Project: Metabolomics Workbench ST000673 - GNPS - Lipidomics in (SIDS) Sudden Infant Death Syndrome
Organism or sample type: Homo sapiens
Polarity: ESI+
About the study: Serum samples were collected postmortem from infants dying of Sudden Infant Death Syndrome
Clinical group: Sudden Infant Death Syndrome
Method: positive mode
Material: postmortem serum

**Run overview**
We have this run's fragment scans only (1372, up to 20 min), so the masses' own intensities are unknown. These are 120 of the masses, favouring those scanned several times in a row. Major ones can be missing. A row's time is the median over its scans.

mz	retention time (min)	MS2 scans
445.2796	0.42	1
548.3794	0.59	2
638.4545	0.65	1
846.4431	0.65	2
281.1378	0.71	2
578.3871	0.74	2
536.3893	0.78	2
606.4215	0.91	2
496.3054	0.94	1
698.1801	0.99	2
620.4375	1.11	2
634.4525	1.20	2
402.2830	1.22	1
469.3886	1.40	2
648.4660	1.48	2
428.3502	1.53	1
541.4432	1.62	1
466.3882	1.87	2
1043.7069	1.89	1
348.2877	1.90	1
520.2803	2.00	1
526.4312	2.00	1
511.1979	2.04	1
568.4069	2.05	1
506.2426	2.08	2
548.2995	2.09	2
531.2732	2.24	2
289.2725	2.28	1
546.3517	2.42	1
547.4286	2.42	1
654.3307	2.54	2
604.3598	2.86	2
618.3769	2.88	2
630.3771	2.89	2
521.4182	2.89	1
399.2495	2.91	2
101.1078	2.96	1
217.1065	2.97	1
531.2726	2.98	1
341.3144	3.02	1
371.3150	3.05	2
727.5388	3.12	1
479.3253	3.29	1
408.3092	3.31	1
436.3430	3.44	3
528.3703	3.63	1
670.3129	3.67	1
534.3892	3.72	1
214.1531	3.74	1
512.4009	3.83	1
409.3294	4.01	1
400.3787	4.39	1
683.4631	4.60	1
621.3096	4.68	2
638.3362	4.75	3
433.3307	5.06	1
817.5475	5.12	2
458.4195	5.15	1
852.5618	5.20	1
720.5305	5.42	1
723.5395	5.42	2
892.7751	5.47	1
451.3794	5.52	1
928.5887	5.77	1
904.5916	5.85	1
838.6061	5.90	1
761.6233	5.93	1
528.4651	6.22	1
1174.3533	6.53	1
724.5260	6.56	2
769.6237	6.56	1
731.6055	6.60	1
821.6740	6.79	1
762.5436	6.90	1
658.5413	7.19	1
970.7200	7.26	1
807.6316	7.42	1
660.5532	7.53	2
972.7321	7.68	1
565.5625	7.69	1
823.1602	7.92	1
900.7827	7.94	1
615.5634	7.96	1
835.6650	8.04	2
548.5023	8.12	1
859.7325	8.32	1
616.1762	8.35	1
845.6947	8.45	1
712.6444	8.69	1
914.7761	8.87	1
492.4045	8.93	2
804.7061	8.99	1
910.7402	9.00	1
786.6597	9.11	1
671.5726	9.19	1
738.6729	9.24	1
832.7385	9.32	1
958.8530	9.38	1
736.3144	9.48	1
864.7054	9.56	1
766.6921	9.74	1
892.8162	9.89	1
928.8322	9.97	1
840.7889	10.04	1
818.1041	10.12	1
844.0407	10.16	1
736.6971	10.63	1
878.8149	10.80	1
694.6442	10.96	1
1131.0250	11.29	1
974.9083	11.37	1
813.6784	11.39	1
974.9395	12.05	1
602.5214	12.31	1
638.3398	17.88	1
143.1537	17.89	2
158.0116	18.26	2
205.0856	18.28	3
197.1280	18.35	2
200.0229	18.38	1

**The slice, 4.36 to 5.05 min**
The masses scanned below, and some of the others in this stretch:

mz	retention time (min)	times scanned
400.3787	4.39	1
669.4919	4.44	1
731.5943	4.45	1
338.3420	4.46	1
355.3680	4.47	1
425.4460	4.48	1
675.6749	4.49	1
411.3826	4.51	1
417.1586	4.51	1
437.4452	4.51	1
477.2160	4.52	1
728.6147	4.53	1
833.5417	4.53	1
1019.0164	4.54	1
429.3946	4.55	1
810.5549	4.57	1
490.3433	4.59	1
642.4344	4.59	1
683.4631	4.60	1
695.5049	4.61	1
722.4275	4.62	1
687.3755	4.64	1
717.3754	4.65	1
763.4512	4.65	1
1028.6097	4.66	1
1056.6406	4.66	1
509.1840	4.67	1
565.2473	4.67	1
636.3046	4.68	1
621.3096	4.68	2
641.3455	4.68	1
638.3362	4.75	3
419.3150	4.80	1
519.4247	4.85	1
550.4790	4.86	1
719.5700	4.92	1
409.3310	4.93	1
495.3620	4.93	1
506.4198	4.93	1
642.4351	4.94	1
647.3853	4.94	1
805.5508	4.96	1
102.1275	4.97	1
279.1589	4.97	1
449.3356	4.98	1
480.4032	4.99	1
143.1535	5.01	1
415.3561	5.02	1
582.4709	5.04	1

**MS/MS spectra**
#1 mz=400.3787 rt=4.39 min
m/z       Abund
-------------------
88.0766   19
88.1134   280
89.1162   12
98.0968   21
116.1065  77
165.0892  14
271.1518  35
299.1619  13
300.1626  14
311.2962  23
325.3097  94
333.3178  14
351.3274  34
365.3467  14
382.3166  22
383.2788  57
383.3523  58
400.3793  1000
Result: C24H50NO3+; most likely C24H49NO3 as [M+H]+. No structure assigned.

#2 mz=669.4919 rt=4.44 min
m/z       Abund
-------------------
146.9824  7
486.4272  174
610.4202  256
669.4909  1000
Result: Tentatively the lipid SM 30:1;O2 (C35H71N2O6P, [M+Na]+).
Peak formulas, by exact mass: 669.4909 = precursor; 610.4202 = C32H62NNaO6P+; 486.4272 = C30H57NNaO2+

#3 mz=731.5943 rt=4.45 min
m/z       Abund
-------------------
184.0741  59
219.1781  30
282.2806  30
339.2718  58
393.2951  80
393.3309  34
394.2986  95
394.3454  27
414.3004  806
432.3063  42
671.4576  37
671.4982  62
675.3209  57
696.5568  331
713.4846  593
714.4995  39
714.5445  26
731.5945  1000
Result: Ion formula probably C44H79N2O6+.
Possible structures for C44H75NO6 [M+NH4]+ (probability): CCCCCCCCC=CCCCCCCCC(=O)OC1CCC2(C)C(CCC3C2CC(O)C2(C)C(C(C)CCC(=O)NCC(=O)O)CCC32)C1 (in silico) (13%); other (87%)
Peak formulas, by exact mass: 731.5945 = precursor; 696.5568 = C44H74NO5+; 414.3004 = C26H40NO3+; 394.2986 = C26H38N2O+•; 393.3309 = C20H45N2O5+; 393.2951 = C19H41N2O6+

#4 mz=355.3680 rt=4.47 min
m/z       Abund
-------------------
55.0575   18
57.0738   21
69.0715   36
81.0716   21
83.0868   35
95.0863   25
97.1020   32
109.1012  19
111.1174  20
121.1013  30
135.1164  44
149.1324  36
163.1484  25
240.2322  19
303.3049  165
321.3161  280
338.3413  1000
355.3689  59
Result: Ion formula probably C22H47N2O+.
Peak formulas, by exact mass: 355.3689 = precursor; 338.3413 = C22H44NO+; 135.1164 = C10H15+

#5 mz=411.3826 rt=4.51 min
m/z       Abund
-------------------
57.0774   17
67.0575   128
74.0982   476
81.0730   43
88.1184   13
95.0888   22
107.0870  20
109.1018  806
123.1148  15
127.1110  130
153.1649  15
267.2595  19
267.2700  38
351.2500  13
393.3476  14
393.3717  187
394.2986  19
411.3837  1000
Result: Composition C26H51O3+; not identified further. Class: Fatty Acyls.
Peak formulas, by exact mass: 411.3837 = precursor; 393.3717 = C26H49O2+; 267.2700 = C18H35O+; 127.1110 = C8H15O+; 109.1018 = C8H13+

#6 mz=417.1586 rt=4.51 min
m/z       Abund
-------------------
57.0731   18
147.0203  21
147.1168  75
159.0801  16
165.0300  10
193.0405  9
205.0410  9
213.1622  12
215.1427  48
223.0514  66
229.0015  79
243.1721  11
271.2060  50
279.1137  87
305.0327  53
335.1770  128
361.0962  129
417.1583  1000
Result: C19H31O6P2+; most likely C19H30O6P2 as [M+H]+. No structure assigned.
Possible structures for C19H30O6P2 [M+H]+ (probability): CC(C)(C)c1ccc(OP2OCC3(COP(O)OC3)CO2)c(C(C)(C)C)c1 (49%); other (51%)
Peak formulas, by exact mass: 417.1583 = precursor; 361.0962 = C15H23O6P2+; 335.1770 = C19H28O3P+; 305.0327 = C11H15O6P2+; 229.0015 = C5H11O6P2+; 223.0514 = C11H12O3P+; 215.1427 = C15H19O+; 159.0801 = C11H11O+; 147.1168 = C11H15+; 147.0203 = C5H8O3P+

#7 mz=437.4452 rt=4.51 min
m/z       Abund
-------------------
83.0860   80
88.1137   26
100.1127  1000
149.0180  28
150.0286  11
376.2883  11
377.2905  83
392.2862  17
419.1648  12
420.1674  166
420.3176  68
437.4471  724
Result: C28H57N2O+; most likely C28H56N2O as [M+H]+. No structure assigned.
Peak formulas, by exact mass: 437.4471 = precursor; 100.1127 = C6H14N+; 83.0860 = C6H11+

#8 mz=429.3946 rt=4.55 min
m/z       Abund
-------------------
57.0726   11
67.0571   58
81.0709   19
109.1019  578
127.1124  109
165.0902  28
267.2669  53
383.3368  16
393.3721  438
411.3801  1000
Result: C26H53O4+; most likely C26H52O4 as [M+H]+. No structure assigned.
Peak formulas, by exact mass: 393.3721 = C26H49O2+; 267.2669 = C18H35O+; 127.1124 = C8H15O+; 109.1019 = C8H13+

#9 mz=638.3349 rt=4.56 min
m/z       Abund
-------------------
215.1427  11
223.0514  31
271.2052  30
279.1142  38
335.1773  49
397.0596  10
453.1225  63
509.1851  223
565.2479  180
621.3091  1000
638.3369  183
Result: Ion formula probably C33H54NO7P2+.
Possible structures for C33H50O7P2 [M+NH4]+ (probability): CC(C)(C)c1ccc(OP2OCC3(CO2)COP(=O)(Oc2ccc(C(C)(C)C)cc2C(C)(C)C)OC3)c(C(C)(C)C)c1 (34%); other (66%)
Peak formulas, by exact mass: 638.3369 = precursor; 621.3091 = C33H51O7P2+; 565.2479 = C29H43O7P2+; 509.1851 = C25H35O7P2+; 453.1225 = C21H27O7P2+

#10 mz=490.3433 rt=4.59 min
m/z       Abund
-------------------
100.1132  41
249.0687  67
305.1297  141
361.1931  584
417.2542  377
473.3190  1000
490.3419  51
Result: Ion formula probably C29H49NO3P+.
Peak formulas, by exact mass: 490.3419 = precursor; 473.3190 = C29H46O3P+; 417.2542 = C25H38O3P+; 361.1931 = C21H30O3P+; 305.1297 = C17H22O3P+

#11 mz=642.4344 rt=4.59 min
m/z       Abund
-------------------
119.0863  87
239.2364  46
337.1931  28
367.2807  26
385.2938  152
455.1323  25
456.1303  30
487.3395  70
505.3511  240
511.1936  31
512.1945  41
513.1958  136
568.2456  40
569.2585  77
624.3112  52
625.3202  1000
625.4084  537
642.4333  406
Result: Precursor loses NH3 to 625.4084. Fragments with one fitting formula: 119.0863 C9H11+.

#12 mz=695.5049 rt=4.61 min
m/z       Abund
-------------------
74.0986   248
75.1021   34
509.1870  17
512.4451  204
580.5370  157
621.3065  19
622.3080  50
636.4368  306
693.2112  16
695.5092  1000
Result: C37H73N2NaO6P+; most likely C37H73N2O6P as [M+Na]+. No structure assigned. Class: Sphingolipids.
Peak formulas, by exact mass: 695.5092 = precursor; 636.4368 = C34H64NNaO6P+

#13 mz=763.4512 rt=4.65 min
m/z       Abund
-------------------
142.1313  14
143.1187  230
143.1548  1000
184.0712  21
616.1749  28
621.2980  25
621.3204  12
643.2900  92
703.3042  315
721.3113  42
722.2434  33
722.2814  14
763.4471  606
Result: Fragments with one fitting formula: 143.1548 C8H19N2+, 143.1187 C7H15N2O+.

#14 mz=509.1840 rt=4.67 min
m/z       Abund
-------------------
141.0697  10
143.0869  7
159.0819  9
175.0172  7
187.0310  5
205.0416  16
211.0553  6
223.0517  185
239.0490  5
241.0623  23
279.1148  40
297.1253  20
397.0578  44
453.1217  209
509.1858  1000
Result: Likely metal adduct ion.

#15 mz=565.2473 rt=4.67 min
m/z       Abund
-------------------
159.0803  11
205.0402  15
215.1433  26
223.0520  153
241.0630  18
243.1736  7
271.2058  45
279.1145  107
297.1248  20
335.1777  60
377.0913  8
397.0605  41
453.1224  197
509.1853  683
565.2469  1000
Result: Ion formula probably C29H43O7P2+.
Peak formulas, by exact mass: 565.2469 = precursor; 509.1853 = C25H35O7P2+; 453.1224 = C21H27O7P2+; 397.0605 = C17H19O7P2+; 279.1145 = C15H20O3P+; 271.2058 = C19H27O+; 223.0520 = C11H12O3P+

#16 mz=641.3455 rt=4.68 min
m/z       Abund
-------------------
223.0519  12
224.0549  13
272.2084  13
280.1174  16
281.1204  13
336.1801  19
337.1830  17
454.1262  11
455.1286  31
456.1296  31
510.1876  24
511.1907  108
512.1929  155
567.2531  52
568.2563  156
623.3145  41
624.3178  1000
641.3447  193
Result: Precursor loses NH3 to 624.3178. Ranked ion formulas (unconfirmed): C39H46N4NaO3+, score 0.10.

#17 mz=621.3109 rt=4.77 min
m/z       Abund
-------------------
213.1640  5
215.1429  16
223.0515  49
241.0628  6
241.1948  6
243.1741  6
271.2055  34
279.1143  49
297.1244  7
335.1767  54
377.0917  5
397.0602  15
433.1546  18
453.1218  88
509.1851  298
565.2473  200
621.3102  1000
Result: C33H51O7P2+; most likely C33H50O7P2 as [M+H]+. No structure assigned. Class: Benzene and substituted derivatives.
Peak formulas, by exact mass: 621.3102 = precursor; 565.2473 = C29H43O7P2+; 509.1851 = C25H35O7P2+; 453.1218 = C21H27O7P2+; 433.1546 = C19H31O7P2+; 397.0602 = C17H19O7P2+; 279.1143 = C15H20O3P+; 271.2055 = C19H27O+; 223.0515 = C11H12O3P+; 215.1429 = C15H19O+

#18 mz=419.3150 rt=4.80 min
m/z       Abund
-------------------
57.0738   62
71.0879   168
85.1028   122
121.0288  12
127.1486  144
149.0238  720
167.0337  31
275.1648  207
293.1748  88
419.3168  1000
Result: Likely Diisononyl phthalate, CC(C)CCCCCCOC(=O)c1ccccc1C(=O)OCCCCCCC(C)C or a close isomer (C26H42O4, [M+H]+).
Peak formulas, by exact mass: 419.3168 = precursor; 293.1748 = C17H25O4+; 275.1648 = C17H23O3+; 167.0337 = C8H7O4+; 149.0238 = C8H5O3+; 127.1486 = C9H19+

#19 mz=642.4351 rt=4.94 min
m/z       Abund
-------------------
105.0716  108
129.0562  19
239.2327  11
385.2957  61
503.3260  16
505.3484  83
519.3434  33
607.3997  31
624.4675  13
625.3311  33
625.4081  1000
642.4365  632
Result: Ion formula probably C38H60NO7+.
Possible structures for C38H56O7 [M+NH4]+ (probability): CCCCCCCCCCCCCCCC(=O)OCC(O)C1OC(c2ccc(C)cc2)OC2COC(c3ccc(C)cc3)OC21 (in silico) (10%); other (90%)
Peak formulas, by exact mass: 642.4365 = precursor; 625.4081 = C38H57O7+; 385.2957 = C22H41O5+

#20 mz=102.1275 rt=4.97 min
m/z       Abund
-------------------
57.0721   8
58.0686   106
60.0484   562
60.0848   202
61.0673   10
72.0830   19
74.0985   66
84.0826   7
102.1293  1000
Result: Ion formula probably C6H16N+.

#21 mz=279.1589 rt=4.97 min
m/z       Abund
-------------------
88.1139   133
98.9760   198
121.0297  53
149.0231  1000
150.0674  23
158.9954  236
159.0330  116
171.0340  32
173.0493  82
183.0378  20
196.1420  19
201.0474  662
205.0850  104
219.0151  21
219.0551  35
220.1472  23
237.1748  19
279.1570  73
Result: Likely calcium adduct ion: CaC10H27N2O4+.

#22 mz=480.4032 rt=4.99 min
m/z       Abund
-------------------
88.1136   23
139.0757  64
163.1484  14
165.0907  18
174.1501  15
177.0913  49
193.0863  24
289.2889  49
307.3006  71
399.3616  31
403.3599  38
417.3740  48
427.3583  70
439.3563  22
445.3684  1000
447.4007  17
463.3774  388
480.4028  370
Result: C29H54NO4+; most likely C29H50O4 as [M+NH4]+. No structure assigned.
Possible structures for C29H50O4 [M+NH4]+ (probability): Alpha-Tocospiro A, CC(=O)C1(O)C(C)=C(C)C(=O)C12CCC(C)(CCCC(C)CCCC(C)CCCC(C)C)O2 (19%); CC1=C(C)C(=O)C2(CCC(C)(O)CCCC(C)CCCC(C)CCCC(C)C)OC2(C)C1=O (12%); CC(=O)C12OC(C)(CCCC(C)CCCC(C)CCCC(C)C)CCC1(O)C(=O)C(C)=C2C (7%); other (62%)
Peak formulas, by exact mass: 480.4028 = precursor; 463.3774 = C29H51O4+; 445.3684 = C29H49O3+; 427.3583 = C29H47O2+; 417.3740 = C28H49O2+; 307.3006 = C21H39O+; 289.2889 = C21H37+; 177.0913 = C11H13O2+; 139.0757 = C8H11O2+

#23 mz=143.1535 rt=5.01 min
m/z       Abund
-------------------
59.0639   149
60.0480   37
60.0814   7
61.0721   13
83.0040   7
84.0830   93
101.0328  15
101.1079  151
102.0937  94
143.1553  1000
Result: Precursor loses C3H6 to 101.1079. Fragments with one fitting formula: 101.1079 C5H13N2+.

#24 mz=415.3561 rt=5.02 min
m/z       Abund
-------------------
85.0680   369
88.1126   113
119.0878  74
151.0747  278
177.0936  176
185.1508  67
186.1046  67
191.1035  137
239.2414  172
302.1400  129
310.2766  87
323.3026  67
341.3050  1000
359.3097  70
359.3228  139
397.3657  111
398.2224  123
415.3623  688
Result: Composition C28H47O2+; not identified further. A better scan would help confirm this.

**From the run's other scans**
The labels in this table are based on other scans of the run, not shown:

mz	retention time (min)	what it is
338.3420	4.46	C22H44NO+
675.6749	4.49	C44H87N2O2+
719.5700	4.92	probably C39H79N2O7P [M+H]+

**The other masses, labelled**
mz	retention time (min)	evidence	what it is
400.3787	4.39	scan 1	probably C24H49NO3 [M+H]+
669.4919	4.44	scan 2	tentatively SM 30:1;O2, C35H71N2O6P [M+Na]+
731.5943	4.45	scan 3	tentatively C44H79N2O6+
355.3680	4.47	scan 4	tentatively C22H47N2O+
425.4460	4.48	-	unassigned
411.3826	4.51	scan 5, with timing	probably [M+H-H2O]+ of the molecule that gives 429.3946 (C26H52O4)
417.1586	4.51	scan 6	probably C19H30O6P2 [M+H]+
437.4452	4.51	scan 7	probably C28H56N2O [M+H]+
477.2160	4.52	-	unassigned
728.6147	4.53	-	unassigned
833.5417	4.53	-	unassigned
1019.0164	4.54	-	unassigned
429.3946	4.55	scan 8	probably C26H52O4 [M+H]+
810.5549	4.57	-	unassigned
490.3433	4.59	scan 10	tentatively C29H49NO3P+
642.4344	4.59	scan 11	unassigned
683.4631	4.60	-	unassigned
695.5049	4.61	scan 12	probably C37H73N2O6P [M+Na]+
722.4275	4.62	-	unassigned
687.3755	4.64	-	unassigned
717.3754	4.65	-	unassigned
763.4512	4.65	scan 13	unassigned
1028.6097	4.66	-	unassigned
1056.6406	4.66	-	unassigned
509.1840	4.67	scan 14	probably a metal adduct ion
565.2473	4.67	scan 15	tentatively C29H43O7P2+
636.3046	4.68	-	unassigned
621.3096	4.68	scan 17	probably C33H50O7P2 [M+H]+
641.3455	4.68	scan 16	unassigned
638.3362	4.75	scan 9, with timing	probably [M+NH4]+ of the molecule that gives 621.3096 (C33H50O7P2)
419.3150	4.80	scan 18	likely Diisononyl phthalate or an isomer, C26H42O4 [M+H]+, usually a lab contaminant
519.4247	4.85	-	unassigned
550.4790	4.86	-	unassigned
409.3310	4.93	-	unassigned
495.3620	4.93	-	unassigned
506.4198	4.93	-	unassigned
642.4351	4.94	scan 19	tentatively C38H60NO7+
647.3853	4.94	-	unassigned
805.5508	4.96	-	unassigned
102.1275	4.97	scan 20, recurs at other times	tentatively C6H16N+ (perhaps background, or a peak's tail)
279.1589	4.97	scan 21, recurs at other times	probably a calcium adduct ion (perhaps background, or a peak's tail)
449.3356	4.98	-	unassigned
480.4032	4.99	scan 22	probably C29H50O4 [M+NH4]+
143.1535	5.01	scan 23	unassigned
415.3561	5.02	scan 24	probably C28H47O2+
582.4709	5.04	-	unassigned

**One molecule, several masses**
- At 4.55 min, 2 masses probably come from one molecule, C26H52O4: 429.3946 [M+H]+ and 411.3826 [M+H-H2O]+.
- At 4.68 min, 2 masses probably come from one molecule, C33H50O7P2: 621.3096 [M+H]+ and 638.3362 [M+NH4]+.